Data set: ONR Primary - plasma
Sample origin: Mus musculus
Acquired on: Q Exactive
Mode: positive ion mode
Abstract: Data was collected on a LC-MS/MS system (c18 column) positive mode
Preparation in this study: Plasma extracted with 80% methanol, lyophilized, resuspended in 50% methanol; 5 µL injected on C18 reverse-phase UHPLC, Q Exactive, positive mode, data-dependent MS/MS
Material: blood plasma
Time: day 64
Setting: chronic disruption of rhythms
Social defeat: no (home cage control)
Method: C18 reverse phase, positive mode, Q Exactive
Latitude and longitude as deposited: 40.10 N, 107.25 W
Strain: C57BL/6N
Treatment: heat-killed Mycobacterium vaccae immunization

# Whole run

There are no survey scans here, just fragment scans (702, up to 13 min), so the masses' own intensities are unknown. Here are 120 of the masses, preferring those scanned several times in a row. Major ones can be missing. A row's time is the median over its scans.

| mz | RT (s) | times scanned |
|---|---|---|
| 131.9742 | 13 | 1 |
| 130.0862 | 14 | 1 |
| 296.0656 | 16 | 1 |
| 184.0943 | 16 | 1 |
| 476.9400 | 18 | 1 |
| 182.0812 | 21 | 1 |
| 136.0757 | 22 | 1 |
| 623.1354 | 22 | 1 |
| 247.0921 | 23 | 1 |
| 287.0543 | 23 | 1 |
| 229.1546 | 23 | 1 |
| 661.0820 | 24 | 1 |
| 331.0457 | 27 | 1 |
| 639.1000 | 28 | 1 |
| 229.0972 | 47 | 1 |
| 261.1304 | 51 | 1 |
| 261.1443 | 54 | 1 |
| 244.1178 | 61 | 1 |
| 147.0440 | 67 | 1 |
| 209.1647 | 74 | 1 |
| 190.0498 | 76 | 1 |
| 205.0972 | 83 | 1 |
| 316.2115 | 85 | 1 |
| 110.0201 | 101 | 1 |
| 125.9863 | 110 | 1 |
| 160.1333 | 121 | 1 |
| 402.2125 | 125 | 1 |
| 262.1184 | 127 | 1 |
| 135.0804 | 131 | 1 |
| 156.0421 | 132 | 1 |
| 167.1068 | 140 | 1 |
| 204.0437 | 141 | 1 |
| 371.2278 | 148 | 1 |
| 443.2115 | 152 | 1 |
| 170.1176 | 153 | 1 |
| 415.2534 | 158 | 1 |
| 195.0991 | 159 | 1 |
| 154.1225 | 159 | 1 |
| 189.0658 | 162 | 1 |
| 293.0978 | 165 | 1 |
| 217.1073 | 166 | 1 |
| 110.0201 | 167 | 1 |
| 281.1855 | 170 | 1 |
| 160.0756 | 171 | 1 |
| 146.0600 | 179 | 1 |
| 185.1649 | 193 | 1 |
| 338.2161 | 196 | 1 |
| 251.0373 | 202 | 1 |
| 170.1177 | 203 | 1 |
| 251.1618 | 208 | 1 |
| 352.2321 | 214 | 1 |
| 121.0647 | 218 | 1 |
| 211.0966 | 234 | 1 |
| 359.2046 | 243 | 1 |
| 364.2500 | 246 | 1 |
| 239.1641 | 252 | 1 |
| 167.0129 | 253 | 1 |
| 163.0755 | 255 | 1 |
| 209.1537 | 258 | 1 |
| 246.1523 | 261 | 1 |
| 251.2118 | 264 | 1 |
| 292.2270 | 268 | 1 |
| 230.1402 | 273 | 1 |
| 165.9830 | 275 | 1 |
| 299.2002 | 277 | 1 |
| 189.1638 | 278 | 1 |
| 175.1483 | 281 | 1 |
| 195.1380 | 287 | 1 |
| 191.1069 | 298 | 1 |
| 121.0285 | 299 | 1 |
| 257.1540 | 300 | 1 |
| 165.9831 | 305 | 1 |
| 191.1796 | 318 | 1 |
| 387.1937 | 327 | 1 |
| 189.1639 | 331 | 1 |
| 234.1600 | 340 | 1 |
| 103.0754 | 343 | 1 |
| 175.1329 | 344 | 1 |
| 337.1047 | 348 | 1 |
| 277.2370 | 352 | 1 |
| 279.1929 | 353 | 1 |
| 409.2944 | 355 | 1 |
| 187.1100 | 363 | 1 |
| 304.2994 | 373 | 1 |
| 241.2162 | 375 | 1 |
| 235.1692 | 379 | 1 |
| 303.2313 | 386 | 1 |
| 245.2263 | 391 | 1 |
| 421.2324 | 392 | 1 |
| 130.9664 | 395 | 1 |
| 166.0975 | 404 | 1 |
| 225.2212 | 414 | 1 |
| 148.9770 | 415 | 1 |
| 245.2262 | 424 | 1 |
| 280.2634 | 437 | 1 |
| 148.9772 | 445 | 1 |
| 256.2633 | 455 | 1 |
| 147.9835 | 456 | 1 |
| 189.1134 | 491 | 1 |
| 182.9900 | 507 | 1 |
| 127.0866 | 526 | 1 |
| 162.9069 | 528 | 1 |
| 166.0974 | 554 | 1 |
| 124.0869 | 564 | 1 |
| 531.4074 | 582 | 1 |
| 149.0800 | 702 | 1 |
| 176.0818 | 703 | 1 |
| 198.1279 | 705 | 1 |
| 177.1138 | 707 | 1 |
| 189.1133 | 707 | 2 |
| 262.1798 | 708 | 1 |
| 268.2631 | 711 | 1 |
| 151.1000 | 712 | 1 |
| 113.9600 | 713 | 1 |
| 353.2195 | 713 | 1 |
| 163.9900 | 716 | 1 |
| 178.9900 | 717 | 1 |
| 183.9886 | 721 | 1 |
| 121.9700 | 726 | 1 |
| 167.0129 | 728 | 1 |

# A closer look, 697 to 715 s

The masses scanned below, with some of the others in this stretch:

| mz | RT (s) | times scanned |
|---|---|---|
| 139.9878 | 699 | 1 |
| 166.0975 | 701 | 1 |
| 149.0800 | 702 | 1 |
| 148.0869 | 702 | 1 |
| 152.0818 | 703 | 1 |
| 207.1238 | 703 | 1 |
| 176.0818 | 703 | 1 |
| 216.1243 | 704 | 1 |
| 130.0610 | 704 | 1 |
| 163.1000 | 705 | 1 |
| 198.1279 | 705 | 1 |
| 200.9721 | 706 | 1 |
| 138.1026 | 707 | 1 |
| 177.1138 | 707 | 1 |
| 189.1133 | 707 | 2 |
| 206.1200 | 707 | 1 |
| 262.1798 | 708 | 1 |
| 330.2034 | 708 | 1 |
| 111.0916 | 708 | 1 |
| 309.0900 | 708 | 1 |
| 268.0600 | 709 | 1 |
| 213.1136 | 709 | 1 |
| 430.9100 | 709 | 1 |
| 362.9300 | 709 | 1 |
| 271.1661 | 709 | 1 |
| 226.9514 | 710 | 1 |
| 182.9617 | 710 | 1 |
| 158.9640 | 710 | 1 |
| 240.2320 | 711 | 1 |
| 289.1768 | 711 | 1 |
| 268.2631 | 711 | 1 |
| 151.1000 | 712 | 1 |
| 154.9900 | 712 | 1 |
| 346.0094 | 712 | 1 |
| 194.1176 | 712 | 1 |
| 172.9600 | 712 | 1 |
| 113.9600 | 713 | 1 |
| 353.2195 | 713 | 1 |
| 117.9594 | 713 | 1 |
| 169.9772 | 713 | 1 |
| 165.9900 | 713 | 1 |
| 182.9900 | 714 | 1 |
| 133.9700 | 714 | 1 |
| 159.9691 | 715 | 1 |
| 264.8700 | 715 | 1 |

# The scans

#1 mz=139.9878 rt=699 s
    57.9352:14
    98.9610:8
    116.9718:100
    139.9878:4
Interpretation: Reads as inorganic or metal-containing ion. Estimated probability 0.80.

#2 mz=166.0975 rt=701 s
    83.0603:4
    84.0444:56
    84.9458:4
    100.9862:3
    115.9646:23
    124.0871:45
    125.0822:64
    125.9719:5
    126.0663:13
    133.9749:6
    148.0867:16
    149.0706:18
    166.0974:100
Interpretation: Composition C8H12N3O+; not identified further. Estimated probability 1.00.
Peak assignments:
m/z 83.0603 C4H7N2+ (loss of C4H5NO)
m/z 84.0444 C4H6NO+ (loss of C4H6N2)
m/z 124.0871 C6H10N3+ (loss of C2H2O)
m/z 126.0663 C5H8N3O+ (loss of C3H4)
m/z 148.0867 C8H10N3+ (loss of H2O)
m/z 149.0706 C8H9N2O+ (loss of NH3)
m/z 166.0974 C8H12N3O+ (precursor)

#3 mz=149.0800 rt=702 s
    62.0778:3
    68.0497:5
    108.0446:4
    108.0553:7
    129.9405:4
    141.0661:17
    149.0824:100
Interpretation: Fragments with one fitting formula: 108.0553 C5H6N3+, 68.0497 C4H6N+.

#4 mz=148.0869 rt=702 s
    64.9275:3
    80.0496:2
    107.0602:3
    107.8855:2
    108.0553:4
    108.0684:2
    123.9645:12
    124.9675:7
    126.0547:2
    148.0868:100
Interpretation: C8H10N3+; most likely C8H9N3 as [M+H]+. No structure assigned.

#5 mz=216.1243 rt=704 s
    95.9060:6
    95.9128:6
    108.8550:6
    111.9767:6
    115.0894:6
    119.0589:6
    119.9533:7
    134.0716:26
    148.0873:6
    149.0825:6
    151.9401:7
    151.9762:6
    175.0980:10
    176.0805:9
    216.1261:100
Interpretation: Fragments with one fitting formula: 149.0825 C7H9N4+, 134.0716 C7H8N3+.

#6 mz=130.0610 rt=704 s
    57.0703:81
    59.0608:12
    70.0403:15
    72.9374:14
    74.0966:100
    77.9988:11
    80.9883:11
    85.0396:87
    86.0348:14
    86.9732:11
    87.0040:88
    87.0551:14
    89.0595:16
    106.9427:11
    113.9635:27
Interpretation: Precursor loses HNCO to 87.0551, CH3NO to 85.0396, C2H4O2 to 70.0403. Fragments with one fitting formula: 89.0595 C4H9O2+, 87.0551 C3H7N2O+, 85.0396 C3H5N2O+, 70.0403 C2H4N3+, 59.0608 C2H7N2+, 57.0703 C4H9+.

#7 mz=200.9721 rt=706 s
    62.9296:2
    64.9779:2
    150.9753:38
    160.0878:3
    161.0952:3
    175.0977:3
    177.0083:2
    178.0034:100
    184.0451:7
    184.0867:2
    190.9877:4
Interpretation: Reads as inorganic or metal-containing ion. A better scan would help confirm this. Estimated probability 0.78.

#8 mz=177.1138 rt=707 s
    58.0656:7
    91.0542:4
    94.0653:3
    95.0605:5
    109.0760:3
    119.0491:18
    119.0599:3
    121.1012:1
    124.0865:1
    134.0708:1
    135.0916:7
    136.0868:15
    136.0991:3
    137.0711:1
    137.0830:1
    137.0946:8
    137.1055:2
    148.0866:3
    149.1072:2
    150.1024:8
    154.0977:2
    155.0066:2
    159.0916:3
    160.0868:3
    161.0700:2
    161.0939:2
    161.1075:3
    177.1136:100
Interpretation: Composition C9H13N4+; not identified further. Estimated probability 0.93.
Peak assignments:
m/z 58.0656 C3H8N+
m/z 91.0542 C7H7+ (loss of C2H6N4)
m/z 94.0653 C6H8N+ (loss of C3H5N3)
m/z 95.0605 C5H7N2+ (loss of C4H6N2)
m/z 109.0760 C6H9N2+ (loss of C3H4N2)
m/z 119.0599 C7H7N2+ (loss of C2H6N2)
m/z 124.0865 C6H10N3+ (loss of C3H3N)
m/z 134.0708 C7H8N3+ (loss of C2H5N)
m/z 135.0916 C8H11N2+ (loss of CH2N2)
m/z 136.0868 C7H10N3+ (loss of C2H3N)
m/z 136.0991 C8H12N2+•
m/z 137.0830 C6H9N4+ (loss of C3H4)
m/z 137.0946 C7H11N3+•
m/z 148.0866 C8H10N3+ (loss of CH3N)
m/z 150.1024 C8H12N3+ (loss of HCN)
m/z 160.0868 C9H10N3+ (loss of NH3)
m/z 161.0939 C9H11N3+•
m/z 177.1136 C9H13N4+ (precursor)

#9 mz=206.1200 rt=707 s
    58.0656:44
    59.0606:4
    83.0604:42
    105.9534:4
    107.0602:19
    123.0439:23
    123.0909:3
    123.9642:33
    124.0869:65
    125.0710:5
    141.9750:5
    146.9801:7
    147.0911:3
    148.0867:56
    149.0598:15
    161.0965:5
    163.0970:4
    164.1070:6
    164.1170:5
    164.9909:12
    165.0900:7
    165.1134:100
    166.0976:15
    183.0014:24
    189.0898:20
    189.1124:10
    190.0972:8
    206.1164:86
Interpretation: Fragments with one fitting formula: 58.0656 C3H8N+.

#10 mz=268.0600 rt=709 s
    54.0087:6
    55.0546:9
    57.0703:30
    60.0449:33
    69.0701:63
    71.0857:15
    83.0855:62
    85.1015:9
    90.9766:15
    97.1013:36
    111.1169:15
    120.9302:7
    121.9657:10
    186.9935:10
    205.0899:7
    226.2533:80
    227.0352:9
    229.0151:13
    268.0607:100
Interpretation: Fragments with one fitting formula: 85.1015 C6H13+, 83.0855 C6H11+, 71.0857 C5H11+, 69.0701 C5H9+, 60.0449 C2H6NO+, 57.0703 C4H9+, 55.0546 C4H7+.

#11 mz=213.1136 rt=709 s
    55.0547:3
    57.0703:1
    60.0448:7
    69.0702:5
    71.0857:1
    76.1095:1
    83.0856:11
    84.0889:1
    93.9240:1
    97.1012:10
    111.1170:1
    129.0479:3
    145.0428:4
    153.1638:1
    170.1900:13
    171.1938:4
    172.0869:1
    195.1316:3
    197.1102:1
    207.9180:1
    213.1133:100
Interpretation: Tentative composition C12H13N4+. Another ion of the same compound would help confirm this.

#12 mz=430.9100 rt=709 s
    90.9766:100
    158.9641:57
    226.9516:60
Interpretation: Reads as salt cluster ion. Estimated probability 0.80.

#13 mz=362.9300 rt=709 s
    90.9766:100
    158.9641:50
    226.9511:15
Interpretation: Reads as salt cluster ion. Estimated probability 0.97.

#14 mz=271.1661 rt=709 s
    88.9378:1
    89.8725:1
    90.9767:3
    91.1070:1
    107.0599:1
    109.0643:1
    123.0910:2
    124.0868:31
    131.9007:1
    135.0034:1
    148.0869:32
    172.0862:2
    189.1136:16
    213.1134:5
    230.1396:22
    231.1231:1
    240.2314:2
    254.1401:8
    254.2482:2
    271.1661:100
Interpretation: Tentative composition C14H19N6+. Estimated probability 0.58.
Peak assignments:
m/z 107.0599 C6H7N2+
m/z 123.0910 C7H11N2+
m/z 124.0868 C6H10N3+
m/z 148.0869 C8H10N3+
m/z 172.0862 C10H10N3+ (loss of C4H9N3)
m/z 189.1136 C10H13N4+ (loss of C4H6N2)
m/z 213.1134 C12H13N4+ (loss of C2H6N2)
m/z 230.1396 C12H16N5+ (loss of C2H3N)
m/z 254.1401 C14H16N5+ (loss of NH3)
m/z 271.1661 C14H19N6+ (precursor)

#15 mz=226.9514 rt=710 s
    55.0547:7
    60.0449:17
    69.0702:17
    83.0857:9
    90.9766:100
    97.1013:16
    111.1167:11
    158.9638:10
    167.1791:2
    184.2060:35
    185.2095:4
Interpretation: Reads as salt cluster ion. Estimated probability 0.95.

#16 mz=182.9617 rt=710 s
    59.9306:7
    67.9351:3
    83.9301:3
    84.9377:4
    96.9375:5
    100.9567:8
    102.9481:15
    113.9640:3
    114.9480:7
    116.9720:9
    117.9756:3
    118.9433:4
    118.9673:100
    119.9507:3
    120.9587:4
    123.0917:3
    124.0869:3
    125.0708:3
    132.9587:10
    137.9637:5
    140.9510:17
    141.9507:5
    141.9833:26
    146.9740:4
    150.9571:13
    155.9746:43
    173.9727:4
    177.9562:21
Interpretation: Reads as inorganic or metal-containing ion. Estimated probability 0.80.

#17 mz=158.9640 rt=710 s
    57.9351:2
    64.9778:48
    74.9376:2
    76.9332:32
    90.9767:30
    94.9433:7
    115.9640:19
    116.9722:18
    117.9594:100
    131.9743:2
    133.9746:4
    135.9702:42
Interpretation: Reads as salt cluster ion. Estimated probability 0.80.

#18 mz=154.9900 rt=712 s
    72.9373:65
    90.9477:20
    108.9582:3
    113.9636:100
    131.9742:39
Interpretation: Reads as inorganic or metal-containing ion. Estimated probability 0.80.

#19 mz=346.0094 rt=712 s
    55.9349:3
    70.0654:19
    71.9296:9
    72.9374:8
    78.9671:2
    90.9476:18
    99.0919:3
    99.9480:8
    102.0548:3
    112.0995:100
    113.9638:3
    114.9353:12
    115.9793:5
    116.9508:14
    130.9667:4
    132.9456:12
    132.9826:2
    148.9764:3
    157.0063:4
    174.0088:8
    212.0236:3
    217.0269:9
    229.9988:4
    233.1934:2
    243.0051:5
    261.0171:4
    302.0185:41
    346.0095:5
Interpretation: Reads as iron adduct ion (FeC10H14N2O8+). Estimated probability 0.67.

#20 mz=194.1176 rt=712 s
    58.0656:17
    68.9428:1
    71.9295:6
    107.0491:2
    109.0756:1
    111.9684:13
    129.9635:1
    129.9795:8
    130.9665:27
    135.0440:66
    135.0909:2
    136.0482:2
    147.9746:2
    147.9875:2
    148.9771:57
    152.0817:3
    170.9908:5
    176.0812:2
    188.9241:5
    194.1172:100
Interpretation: C11H16NO2+; most likely C11H16NO2 as [M]+. No structure assigned.

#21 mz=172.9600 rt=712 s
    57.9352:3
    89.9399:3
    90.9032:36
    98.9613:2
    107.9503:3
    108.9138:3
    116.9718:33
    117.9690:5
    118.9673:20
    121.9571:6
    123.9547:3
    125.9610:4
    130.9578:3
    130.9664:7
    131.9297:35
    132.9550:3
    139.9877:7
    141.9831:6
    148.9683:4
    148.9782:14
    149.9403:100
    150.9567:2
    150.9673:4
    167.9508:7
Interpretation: Reads as inorganic or metal-containing ion. Estimated probability 0.80.

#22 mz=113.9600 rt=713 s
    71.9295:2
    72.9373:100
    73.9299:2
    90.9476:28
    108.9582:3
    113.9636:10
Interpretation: Reads as inorganic or metal-containing ion. Estimated probability 0.80.

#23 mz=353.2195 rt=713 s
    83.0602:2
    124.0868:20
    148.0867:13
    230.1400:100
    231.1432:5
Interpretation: Tentative composition C18H25N8+. Another ion of the same compound would help confirm this. Estimated probability 0.71.
Peak assignments:
m/z 124.0868 C6H10N3+
m/z 148.0867 C8H10N3+
m/z 230.1400 C12H16N5+

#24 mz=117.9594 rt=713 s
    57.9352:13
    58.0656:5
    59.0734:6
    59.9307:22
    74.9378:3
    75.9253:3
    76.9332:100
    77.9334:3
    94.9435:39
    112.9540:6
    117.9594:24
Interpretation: Reads as inorganic or metal-containing ion. Estimated probability 0.80.

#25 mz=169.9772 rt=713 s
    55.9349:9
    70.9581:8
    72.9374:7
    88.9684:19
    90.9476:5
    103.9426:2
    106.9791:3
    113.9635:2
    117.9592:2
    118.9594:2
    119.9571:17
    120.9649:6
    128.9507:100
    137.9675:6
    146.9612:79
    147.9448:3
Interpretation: Reads as inorganic or metal-containing ion. Estimated probability 0.80.

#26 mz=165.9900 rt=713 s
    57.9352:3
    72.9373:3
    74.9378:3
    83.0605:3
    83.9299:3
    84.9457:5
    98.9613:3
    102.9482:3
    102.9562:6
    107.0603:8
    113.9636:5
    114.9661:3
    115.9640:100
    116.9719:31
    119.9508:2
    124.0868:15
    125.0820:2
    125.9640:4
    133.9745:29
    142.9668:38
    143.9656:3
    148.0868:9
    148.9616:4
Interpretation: Reads as inorganic or metal-containing ion. Estimated probability 0.80.

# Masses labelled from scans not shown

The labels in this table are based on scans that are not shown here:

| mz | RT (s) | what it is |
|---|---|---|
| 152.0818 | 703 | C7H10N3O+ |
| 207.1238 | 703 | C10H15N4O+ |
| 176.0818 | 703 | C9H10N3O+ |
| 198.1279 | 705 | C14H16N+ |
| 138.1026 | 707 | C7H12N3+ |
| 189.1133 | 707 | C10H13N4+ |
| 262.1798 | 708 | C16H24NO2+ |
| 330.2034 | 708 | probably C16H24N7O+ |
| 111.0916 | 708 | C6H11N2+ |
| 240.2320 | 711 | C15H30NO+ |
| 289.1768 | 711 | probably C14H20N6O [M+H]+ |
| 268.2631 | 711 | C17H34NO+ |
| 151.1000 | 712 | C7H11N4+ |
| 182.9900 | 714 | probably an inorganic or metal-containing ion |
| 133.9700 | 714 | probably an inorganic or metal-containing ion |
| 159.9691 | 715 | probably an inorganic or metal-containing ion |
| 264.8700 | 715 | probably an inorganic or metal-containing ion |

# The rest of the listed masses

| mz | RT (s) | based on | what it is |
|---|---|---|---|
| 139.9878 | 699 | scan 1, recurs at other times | probably an inorganic or metal-containing ion (perhaps background, or a peak's tail) |
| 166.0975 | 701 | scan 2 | C8H12N3O+ |
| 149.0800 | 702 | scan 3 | unassigned |
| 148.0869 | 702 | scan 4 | probably C8H9N3 [M+H]+ |
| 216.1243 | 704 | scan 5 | unassigned |
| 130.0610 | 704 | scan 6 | unassigned |
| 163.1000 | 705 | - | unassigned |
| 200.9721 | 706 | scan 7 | probably an inorganic or metal-containing ion |
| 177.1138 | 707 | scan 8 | C9H13N4+ |
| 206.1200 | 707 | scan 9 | unassigned |
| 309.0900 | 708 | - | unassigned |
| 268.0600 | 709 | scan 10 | unassigned |
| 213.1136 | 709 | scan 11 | tentatively C12H13N4+ |
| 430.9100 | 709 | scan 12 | probably a salt cluster ion |
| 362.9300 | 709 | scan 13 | probably a salt cluster ion |
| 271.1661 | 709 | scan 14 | tentatively C14H19N6+ |
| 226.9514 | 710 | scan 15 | probably a salt cluster ion |
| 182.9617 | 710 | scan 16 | probably an inorganic or metal-containing ion |
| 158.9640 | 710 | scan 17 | probably a salt cluster ion |
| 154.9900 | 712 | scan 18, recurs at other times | probably an inorganic or metal-containing ion (perhaps background, or a peak's tail) |
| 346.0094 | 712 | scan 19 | probably an iron adduct ion |
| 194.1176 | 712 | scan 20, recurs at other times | probably C11H16NO2 [M]+ (perhaps background, or a peak's tail) |
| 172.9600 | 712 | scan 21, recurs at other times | probably an inorganic or metal-containing ion (perhaps background, or a peak's tail) |
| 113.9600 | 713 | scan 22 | probably an inorganic or metal-containing ion |
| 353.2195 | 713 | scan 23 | tentatively C18H25N8+ |
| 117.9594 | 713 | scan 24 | probably an inorganic or metal-containing ion |
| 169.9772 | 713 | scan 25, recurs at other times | probably an inorganic or metal-containing ion (perhaps background, or a peak's tail) |
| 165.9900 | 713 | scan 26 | probably an inorganic or metal-containing ion |